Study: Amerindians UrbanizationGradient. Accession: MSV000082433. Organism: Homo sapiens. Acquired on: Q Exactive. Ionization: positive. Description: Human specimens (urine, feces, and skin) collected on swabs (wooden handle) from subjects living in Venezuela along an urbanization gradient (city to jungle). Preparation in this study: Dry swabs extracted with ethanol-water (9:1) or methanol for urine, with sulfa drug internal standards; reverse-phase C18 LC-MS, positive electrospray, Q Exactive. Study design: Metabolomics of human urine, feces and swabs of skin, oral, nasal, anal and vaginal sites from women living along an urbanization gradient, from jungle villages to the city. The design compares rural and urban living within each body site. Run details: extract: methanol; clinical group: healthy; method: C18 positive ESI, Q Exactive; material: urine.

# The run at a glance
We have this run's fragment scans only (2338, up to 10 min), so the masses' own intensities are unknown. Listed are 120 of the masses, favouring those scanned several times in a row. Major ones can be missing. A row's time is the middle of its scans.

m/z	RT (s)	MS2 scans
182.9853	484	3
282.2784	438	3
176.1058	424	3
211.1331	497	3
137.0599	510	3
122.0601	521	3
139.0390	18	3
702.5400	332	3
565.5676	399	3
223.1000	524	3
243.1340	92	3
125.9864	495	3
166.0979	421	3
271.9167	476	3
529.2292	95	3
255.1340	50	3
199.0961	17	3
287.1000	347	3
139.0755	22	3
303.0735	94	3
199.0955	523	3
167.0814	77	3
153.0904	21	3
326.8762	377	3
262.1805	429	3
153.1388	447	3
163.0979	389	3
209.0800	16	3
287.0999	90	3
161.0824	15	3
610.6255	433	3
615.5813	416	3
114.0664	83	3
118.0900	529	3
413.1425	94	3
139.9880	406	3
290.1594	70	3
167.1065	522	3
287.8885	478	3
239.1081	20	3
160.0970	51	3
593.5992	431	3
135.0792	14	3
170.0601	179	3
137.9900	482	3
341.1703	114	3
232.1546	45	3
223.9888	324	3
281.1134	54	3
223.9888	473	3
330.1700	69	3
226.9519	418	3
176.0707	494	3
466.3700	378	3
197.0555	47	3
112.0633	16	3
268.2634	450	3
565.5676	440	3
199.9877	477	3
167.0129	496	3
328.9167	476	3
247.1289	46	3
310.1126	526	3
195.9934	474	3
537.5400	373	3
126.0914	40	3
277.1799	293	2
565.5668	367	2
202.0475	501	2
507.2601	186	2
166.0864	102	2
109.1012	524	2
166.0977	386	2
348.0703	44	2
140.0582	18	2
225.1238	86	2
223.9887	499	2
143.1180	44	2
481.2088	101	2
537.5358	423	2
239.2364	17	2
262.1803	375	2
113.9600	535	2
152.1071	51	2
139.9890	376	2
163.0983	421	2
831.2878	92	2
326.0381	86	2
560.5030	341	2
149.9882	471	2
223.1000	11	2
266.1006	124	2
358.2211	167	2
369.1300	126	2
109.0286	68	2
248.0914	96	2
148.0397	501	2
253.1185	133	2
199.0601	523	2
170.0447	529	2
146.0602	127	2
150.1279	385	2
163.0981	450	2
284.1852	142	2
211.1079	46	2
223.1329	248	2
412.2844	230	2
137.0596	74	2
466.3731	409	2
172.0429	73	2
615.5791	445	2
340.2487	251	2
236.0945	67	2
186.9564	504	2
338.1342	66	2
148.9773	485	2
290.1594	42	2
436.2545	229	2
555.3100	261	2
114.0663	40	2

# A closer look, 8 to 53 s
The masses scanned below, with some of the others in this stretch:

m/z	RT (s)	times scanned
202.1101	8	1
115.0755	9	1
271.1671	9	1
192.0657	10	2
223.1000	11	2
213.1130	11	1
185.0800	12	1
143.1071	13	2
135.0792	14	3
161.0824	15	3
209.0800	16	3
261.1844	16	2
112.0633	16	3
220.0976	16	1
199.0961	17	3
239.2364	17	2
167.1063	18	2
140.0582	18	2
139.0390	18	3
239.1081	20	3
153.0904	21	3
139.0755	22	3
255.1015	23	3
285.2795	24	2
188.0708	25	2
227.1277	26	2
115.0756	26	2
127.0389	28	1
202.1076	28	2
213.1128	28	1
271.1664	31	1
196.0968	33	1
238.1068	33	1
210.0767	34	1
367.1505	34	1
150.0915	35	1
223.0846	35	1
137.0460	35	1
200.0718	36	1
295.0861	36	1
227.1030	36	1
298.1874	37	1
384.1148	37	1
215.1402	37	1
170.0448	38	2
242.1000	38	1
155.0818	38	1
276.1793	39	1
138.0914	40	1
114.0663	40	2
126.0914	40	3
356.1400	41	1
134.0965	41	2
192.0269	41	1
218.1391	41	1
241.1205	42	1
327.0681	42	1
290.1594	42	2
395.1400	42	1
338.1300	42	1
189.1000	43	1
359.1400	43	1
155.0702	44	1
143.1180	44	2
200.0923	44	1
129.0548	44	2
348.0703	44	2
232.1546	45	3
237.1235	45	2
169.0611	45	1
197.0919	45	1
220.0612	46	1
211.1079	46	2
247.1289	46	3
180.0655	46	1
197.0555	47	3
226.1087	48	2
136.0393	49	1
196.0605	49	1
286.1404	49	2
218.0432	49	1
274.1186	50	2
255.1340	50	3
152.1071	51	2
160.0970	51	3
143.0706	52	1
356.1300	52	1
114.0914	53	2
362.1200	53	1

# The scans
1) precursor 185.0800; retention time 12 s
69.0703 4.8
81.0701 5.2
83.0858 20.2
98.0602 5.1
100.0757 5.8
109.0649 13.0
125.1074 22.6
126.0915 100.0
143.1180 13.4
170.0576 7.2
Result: Tentative composition C9H13O4+. Much of the strong signal is not assigned to this ion.

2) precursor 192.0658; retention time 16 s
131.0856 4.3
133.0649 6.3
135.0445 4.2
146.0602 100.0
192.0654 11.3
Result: [M+H]+ of C10H9NO3, probably (2-oxo-2,3-dihydro-1H-indol-3-yl)acetic acid, O=C(O)CC1C(O)=Nc2ccccc21. Estimated probability 0.71.
Fragment ions: 192.0654 = C10H10NO3+ precursor | 146.0602 = C9H8NO+ (loss of CH2O2) | 135.0445 = C8H7O2+ (loss of C2H3NO) | 133.0649 = C9H9O+ (loss of CHNO2)
Possible structures for C10H9NO3 [M+H]+ (probability): (2-oxo-2,3-dihydro-1H-indol-3-yl)acetic acid, O=C(O)CC1C(O)=Nc2ccccc21 (0.71) | 4-hydroxy-1,2-dihydroquinoline-2-carboxylic acid, O=C(O)C1C=C(O)c2ccccc2N1 (0.03) | not listed (0.26)

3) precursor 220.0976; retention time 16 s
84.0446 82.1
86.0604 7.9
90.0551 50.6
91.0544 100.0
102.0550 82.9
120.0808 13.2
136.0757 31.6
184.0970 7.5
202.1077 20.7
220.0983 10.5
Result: Tentative composition C12H14NO3+. Estimated probability 0.85.
Fragment ions: 220.0983 = C12H14NO3+ precursor | 136.0757 = C8H10NO+ (loss of C4H4O2) | 120.0808 = C8H10N+ | 102.0550 = C4H8NO2+ | 91.0544 = C7H7+ | 90.0551 = C3H8NO2+ | 86.0604 = C4H8NO+ | 84.0446 = C4H6NO+

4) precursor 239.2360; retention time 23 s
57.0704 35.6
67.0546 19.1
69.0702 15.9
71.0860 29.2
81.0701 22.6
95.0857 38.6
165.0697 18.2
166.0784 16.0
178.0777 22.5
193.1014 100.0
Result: The ion is C16H31O+. Estimated probability 0.98.
Fragment ions: 95.0857 = C7H11+ | 81.0701 = C6H9+ | 71.0860 = C5H11+ | 69.0702 = C5H9+ | 67.0546 = C5H7+ | 57.0704 = C4H9+

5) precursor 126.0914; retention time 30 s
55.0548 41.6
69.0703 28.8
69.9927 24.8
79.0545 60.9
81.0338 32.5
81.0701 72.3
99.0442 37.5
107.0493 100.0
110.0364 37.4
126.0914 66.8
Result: The ion is C7H12NO+. Estimated probability 0.97.
Fragment ions: 126.0914 = C7H12NO+ precursor | 81.0701 = C6H9+ (loss of CH3NO) | 81.0338 = C5H5O+ (loss of C2H7N) | 79.0545 = C6H7+ (loss of CH5NO) | 69.0703 = C5H9+ (loss of C2H3NO) | 55.0548 = C4H7+ (loss of C3H5NO)

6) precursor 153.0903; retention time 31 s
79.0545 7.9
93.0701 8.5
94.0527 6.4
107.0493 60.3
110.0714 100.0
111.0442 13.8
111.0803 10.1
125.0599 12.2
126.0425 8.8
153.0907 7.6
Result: Tentative composition C9H13O2+.

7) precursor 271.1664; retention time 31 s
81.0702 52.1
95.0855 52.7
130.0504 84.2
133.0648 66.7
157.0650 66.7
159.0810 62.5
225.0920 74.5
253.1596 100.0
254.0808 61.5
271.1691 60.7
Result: Small ions: 130.0504 C5H8NO3+, 95.0855 C7H11+, 81.0702 C6H9+. Formula: undetermined. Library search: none.

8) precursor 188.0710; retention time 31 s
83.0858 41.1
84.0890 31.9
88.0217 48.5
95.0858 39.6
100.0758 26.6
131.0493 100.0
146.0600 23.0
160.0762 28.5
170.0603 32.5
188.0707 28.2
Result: The ion is C11H10NO2+.

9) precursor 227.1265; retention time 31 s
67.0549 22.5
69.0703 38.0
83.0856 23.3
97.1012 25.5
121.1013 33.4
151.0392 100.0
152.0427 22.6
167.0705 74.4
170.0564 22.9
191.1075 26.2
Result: Small ions: 121.1013 C9H13+, 97.1012 C7H13+, 83.0856 C6H11+, 69.0703 C5H9+, 67.0549 C5H7+. Formula: undetermined. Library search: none.

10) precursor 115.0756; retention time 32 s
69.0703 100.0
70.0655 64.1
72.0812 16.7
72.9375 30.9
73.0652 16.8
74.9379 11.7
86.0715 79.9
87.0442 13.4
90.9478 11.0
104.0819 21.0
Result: Precursor loses C2H4 to 87.0442, C2H2O to 73.0652, CH2O2 to 69.0703. Small ions: 87.0442 C4H7O2+, 70.0655 C4H8N+, 69.0703 C5H9+. Formula: undetermined. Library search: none.

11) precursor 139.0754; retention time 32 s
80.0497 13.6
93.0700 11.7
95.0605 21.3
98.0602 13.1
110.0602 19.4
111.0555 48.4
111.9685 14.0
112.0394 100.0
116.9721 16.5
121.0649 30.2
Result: Likely formula C8H10O2 ([M+H]+, ion C8H11O2+).

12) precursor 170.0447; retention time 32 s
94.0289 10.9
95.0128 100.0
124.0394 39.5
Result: [M+H]+ of C7H7NO4, probably N-(2-furoyl)glycine, O=C(O)CNC(=O)c1ccco1. Estimated probability 0.82.
Fragment ions: 124.0394 = C6H6NO2+ (loss of CH2O2) | 95.0128 = C5H3O2+ (piece *C(=O)c1ccco1) | 94.0289 = C5H4NO+ (loss of C2H4O3)
Possible structures for C7H7NO4 [M+H]+ (probability): N-(2-furoyl)glycine, O=C(O)CNC(=O)c1ccco1 (0.82) | not listed (0.18)

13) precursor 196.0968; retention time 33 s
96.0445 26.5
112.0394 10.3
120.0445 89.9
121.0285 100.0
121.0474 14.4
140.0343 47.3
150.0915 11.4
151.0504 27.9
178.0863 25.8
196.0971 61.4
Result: Likely formula C10H13NO3 ([M+H]+, ion C10H14NO3+). Estimated probability 0.91.
Fragment ions: 196.0971 = C10H14NO3+ precursor | 178.0863 = C10H12NO2+ (loss of H2O) | 150.0915 = C9H12NO+ (loss of CH2O2) | 140.0343 = C6H6NO3+ (loss of C4H8) | 121.0285 = C7H5O2+ (loss of C3H9NO) | 120.0445 = C7H6NO+ (loss of C3H8O2) | 112.0394 = C5H6NO2+ (loss of C5H8O) | 96.0445 = C5H6NO+

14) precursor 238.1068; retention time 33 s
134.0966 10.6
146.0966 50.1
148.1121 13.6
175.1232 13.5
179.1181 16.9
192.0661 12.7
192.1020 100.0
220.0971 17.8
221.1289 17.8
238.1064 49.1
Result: Likely formula C12H15NO4 ([M+H]+, ion C12H16NO4+). Estimated probability 0.92.
Fragment ions: 238.1064 = C12H16NO4+ precursor | 220.0971 = C12H14NO3+ (loss of H2O) | 192.1020 = C11H14NO2+ (loss of CH2O2) | 192.0661 = C10H10NO3+ (loss of C2H6O) | 148.1121 = C10H14N+ (loss of C2H2O4) | 146.0966 = C10H12N+ (loss of C2H4O4) | 134.0966 = C9H12N+
Possible structures for C12H15NO4 [M+H]+ (probability): 1-carboxyethylphenylalanine, CC(NC(Cc1ccccc1)C(=O)O)C(=O)O (0.16) | CC(C)=CC=C1C=C(C(=O)O)NC(C(=O)O)C1 (0.04) | not listed (0.80)

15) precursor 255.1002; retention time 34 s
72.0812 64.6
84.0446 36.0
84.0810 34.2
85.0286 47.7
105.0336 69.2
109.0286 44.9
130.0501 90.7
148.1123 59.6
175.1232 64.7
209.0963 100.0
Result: Small ions: 148.1123 C10H14N+, 85.0286 C4H5O2+, 84.0810 C5H10N+, 84.0446 C4H6NO+, 72.0812 C4H10N+. Formula: undetermined. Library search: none.

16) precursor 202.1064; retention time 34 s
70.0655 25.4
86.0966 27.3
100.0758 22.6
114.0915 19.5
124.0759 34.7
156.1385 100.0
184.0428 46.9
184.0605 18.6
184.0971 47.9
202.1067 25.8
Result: Tentative composition C9H16NO4+. A better scan would help confirm this. Estimated probability 0.81.
Fragment ions: 202.1067 = C9H16NO4+ precursor | 184.0971 = C9H14NO3+ (loss of H2O) | 124.0759 = C7H10NO+ (loss of C2H6O3) | 114.0915 = C6H12NO+ (loss of C3H4O3) | 100.0758 = C5H10NO+ | 86.0966 = C5H12N+ | 70.0655 = C4H8N+

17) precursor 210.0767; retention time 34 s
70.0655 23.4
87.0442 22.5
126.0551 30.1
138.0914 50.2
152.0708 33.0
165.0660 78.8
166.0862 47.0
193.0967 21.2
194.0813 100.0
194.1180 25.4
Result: Tentative composition C10H12NO4+.

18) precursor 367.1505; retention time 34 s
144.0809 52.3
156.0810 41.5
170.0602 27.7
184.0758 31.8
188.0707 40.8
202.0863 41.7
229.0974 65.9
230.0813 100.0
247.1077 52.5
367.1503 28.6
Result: Ranked ion formulas (unconfirmed): C17H23N2O7+ 0.85. If right, neutral C17H22N2O7, [M+H]+. Assuming C17H23N2O7+: fragments: 247.1077 C13H15N2O3+, 230.0813 C13H12NO3+, 229.0974 C13H13N2O2+, 202.0863 C12H12NO2+, 188.0707 C11H10NO2+, 184.0758 C12H10NO+, 170.0602 C11H8NO+, 156.0810 C11H10N+, 144.0809 C10H10N+. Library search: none.

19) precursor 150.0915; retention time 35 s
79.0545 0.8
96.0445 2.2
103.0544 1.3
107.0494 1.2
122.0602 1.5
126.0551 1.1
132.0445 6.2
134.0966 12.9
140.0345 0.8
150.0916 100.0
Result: Likely formula C9H11NO ([M+H]+, ion C9H12NO+).

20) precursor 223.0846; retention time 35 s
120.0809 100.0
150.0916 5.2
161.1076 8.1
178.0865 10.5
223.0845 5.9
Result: Tentative composition C12H12N2NaO+. Another ion of the same compound would help confirm this. Estimated probability 0.78.
Fragment ions: 223.0845 = C12H12N2NaO+ precursor | 120.0809 = C8H10N+

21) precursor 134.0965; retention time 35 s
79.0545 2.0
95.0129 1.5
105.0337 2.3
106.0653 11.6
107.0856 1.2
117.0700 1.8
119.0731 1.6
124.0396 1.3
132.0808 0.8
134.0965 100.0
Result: The ion is C9H12N+. Estimated probability 1.00.
Fragment ions: 134.0965 = C9H12N+ precursor | 119.0731 = C8H9N+• | 117.0700 = C9H9+ (loss of NH3) | 107.0856 = C8H11+ (loss of HCN) | 106.0653 = C7H8N+ (loss of C2H4) | 79.0545 = C6H7+ (loss of C3H5N)

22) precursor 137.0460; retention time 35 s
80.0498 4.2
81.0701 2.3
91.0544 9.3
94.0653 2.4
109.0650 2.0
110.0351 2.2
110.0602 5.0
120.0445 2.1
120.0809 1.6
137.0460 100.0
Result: Likely formula C5H4N4O ([M+H]+, ion C5H5N4O+).

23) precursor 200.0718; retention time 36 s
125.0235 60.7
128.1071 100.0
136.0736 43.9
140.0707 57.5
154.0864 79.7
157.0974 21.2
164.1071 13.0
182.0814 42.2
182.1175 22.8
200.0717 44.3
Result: The ion is C7H15NNaO2S+. Another ion of the same compound would help confirm this.

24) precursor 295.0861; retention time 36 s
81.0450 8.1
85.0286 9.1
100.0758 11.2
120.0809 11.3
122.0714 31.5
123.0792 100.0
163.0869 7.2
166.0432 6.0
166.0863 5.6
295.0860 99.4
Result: Tentative composition C12H15N4O3S+. Estimated probability 0.72.
Fragment ions: 295.0860 = C12H15N4O3S+ precursor | 166.0863 = C9H12NO2+ | 166.0432 = C7H8N3S+ | 163.0869 = C9H11N2O+ | 123.0792 = C6H9N3+• | 122.0714 = C6H8N3+ | 120.0809 = C8H10N+ | 100.0758 = C5H10NO+ | 85.0286 = C4H5O2+ | 81.0450 = C4H5N2+
Possible structures for C12H14N4O3S [M+H]+ (probability): Cc1ncc(Cn2c(C)c(CC(=O)O)sc2=O)c(N)n1 (in silico) (0.13) | not listed (0.87)

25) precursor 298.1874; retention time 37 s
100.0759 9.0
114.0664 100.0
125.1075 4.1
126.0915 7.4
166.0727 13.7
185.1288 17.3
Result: Formula: undetermined. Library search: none.

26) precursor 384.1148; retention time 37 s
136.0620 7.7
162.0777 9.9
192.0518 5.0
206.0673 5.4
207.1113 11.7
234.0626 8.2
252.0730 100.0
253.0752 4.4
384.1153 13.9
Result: S-N6-succinyladenosine, C14H17N5O8, [M+H]+, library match (level 2). SMILES C1(CO)OC(n2cnc3c(NC(CC(=O)O)C(=O)O)ncnc32)C(O)C1O.
Fragment ions: 384.1153 = C14H18N5O8+ precursor | 252.0730 = C9H10N5O4+ (piece *n1cnc2c(NC(CC(=O)O)C(=O)O)ncnc21) | 162.0777 = C7H8N5+ | 136.0620 = C5H6N5+ protonated adenine

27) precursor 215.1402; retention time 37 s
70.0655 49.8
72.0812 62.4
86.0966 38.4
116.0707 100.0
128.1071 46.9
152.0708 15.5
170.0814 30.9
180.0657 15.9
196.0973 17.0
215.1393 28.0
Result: Likely formula C10H18N2O3 ([M+H]+, ion C10H19N2O3+). Estimated probability 0.81. Likely class: Carboxylic acids and derivatives.
Fragment ions: 215.1393 = C10H19N2O3+ precursor | 170.0814 = C8H12NO3+ (loss of C2H7N) | 152.0708 = C8H10NO2+ | 128.1071 = C7H14NO+ (loss of C3H5NO2) | 116.0707 = C5H10NO2+ (loss of C5H9NO) | 86.0966 = C5H12N+ | 72.0812 = C4H10N+ | 70.0655 = C4H8N+

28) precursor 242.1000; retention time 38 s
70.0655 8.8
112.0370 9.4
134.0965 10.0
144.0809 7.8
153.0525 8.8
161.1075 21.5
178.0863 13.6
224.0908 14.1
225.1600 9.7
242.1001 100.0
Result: The ion is C9H17NNaO5+. A better scan would help confirm this.

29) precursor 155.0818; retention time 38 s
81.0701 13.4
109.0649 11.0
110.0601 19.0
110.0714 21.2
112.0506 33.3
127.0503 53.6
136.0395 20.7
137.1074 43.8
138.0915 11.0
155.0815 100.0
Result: Likely formula C7H10N2O2 ([M+H]+, ion C7H11N2O2+).

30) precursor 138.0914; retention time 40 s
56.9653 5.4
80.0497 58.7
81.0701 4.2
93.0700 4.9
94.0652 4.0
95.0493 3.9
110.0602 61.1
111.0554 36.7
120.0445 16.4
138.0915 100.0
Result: The ion is C8H12NO+. Estimated probability 0.98.
Fragment ions: 138.0915 = C8H12NO+ precursor | 110.0602 = C6H8NO+ (loss of C2H4) | 95.0493 = C6H7O+ (loss of C2H5N) | 94.0652 = C6H8N+ (loss of C2H4O) | 93.0700 = C7H9+ (loss of CH3NO) | 81.0701 = C6H9+ (loss of C2H3NO) | 80.0497 = C5H6N+ (loss of C3H6O)

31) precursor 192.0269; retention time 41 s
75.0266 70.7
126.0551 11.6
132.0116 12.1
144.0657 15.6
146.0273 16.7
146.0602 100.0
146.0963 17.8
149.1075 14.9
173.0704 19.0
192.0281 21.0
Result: Comes out with scan 12, and the two masses fit one molecule, C7H7NO4, as [M+H]+ there and [M+Na]+ here. So this ion is probably C7H7NNaO4+.

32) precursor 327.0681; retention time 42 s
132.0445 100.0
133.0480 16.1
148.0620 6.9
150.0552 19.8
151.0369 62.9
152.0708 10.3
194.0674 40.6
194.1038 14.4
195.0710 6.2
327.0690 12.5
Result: The ion is C12H16NaO9+. A better scan would help confirm this. Much of the strong signal is not assigned to this ion.

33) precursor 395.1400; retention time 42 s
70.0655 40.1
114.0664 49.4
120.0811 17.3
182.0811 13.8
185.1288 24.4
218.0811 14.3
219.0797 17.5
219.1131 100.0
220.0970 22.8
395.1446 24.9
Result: Small ions: 120.0811 C8H10N+, 70.0655 C4H8N+. Ranked ion formulas (unconfirmed): C17H23N4O5S+ 0.14. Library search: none.

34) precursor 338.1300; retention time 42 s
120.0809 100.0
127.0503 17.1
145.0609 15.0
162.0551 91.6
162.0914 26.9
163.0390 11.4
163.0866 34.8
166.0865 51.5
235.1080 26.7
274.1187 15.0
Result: Small ions: 145.0609 C5H9N2O3+, 127.0503 C5H7N2O2+, 120.0809 C8H10N+. Formula: undetermined. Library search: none.

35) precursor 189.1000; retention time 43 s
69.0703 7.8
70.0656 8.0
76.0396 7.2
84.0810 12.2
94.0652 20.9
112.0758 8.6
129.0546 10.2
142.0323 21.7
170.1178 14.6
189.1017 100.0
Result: Small ions: 94.0652 C6H8N+, 84.0810 C5H10N+, 76.0396 C2H6NO2+, 70.0656 C4H8N+, 69.0703 C5H9+. Formula: undetermined. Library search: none.

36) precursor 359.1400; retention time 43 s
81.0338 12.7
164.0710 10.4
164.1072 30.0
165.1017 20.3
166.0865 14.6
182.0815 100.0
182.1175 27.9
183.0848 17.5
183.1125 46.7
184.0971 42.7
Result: Formula: undetermined. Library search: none.

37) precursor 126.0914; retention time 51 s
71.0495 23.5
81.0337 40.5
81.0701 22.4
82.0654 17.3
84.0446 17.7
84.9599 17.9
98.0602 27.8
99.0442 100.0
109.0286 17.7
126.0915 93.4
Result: The ion is C7H12NO+. Estimated probability 0.95.
Fragment ions: 126.0915 = C7H12NO+ precursor | 98.0602 = C5H8NO+ (loss of C2H4) | 84.0446 = C4H6NO+ (loss of C3H6) | 82.0654 = C5H8N+ (loss of C2H4O) | 81.0701 = C6H9+ (loss of CH3NO) | 81.0337 = C5H5O+ (loss of C2H7N) | 71.0495 = C4H7O+ (loss of C3H5N)

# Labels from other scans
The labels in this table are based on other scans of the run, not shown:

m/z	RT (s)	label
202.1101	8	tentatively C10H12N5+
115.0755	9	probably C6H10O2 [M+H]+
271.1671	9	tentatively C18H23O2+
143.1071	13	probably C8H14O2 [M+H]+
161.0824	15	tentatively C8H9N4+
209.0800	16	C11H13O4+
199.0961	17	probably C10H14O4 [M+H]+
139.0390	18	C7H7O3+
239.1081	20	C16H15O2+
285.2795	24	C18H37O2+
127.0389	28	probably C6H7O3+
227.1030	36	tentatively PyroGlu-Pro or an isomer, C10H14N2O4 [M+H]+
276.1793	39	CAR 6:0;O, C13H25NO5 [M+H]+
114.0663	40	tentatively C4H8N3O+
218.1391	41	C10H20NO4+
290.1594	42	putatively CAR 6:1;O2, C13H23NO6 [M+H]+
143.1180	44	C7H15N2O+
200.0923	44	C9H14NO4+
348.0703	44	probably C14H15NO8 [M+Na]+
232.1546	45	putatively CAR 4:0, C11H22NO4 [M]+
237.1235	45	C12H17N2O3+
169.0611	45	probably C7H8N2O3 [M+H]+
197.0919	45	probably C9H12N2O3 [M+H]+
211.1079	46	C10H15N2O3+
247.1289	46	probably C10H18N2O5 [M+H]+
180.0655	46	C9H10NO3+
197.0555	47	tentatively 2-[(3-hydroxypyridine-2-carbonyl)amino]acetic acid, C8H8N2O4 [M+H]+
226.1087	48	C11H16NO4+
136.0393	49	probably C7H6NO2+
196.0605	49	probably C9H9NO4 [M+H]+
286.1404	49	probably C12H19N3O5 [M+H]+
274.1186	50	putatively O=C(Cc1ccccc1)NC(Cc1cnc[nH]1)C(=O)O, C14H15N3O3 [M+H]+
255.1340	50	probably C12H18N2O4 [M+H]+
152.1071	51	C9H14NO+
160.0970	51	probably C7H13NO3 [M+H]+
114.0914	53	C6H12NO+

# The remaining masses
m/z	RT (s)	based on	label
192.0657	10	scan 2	likely (2-oxo-2,3-dihydro-1H-indol-3-yl)acetic acid, C10H9NO3 [M+H]+
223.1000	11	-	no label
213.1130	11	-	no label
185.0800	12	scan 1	tentatively C9H13O4+ (the spectrum may be mixed)
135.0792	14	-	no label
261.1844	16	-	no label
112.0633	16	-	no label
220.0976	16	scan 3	tentatively C12H14NO3+
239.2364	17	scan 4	C16H31O+
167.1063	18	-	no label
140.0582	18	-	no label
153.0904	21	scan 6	tentatively C9H13O2+
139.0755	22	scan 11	probably C8H10O2 [M+H]+
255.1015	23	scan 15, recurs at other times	no label (perhaps background, or a peak's tail)
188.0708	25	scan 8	probably C11H10NO2+
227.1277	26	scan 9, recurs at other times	no label (perhaps background, or a peak's tail)
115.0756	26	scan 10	no label
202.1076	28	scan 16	tentatively C9H16NO4+
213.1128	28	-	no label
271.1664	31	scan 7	no label
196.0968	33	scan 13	probably C10H13NO3 [M+H]+
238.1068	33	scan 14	probably C12H15NO4 [M+H]+
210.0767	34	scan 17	tentatively C10H12NO4+
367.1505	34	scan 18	no label
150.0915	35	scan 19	probably C9H11NO [M+H]+
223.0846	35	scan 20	tentatively C12H12N2NaO+
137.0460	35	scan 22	probably C5H4N4O [M+H]+
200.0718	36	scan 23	probably C7H15NNaO2S+
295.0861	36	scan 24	tentatively C12H15N4O3S+
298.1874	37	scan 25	no label
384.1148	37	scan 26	putatively S-N6-succinyladenosine, C14H17N5O8 [M+H]+
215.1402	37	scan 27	probably C10H18N2O3 [M+H]+
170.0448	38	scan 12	likely N-(2-furoyl)glycine, C7H7NO4 [M+H]+
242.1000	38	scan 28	probably C9H17NNaO5+
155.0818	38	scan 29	probably C7H10N2O2 [M+H]+
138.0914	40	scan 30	C8H12NO+
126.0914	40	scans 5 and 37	C7H12NO+
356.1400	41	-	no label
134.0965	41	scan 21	C9H12N+
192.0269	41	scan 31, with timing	probably [M+Na]+ of the molecule that gives 170.0448 (likely N-(2-furoyl)glycine)
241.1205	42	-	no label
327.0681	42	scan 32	probably C12H16NaO9+ (the spectrum may be mixed)
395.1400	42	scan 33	no label
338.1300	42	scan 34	no label
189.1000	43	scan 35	no label
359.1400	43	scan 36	no label
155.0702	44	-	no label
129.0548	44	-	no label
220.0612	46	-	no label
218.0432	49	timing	probably [M+Na]+ of the molecule that gives 196.0605 (C9H9NO4)
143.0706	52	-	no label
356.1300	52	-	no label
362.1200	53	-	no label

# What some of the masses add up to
- At 38 s, 2 masses probably come from one molecule, likely N-(2-furoyl)glycine (C7H7NO4): 170.0448 [M+H]+ and 192.0269 [M+Na]+.
- At 49 s, 2 masses probably come from one molecule, C9H9NO4: 196.0605 [M+H]+ and 218.0432 [M+Na]+.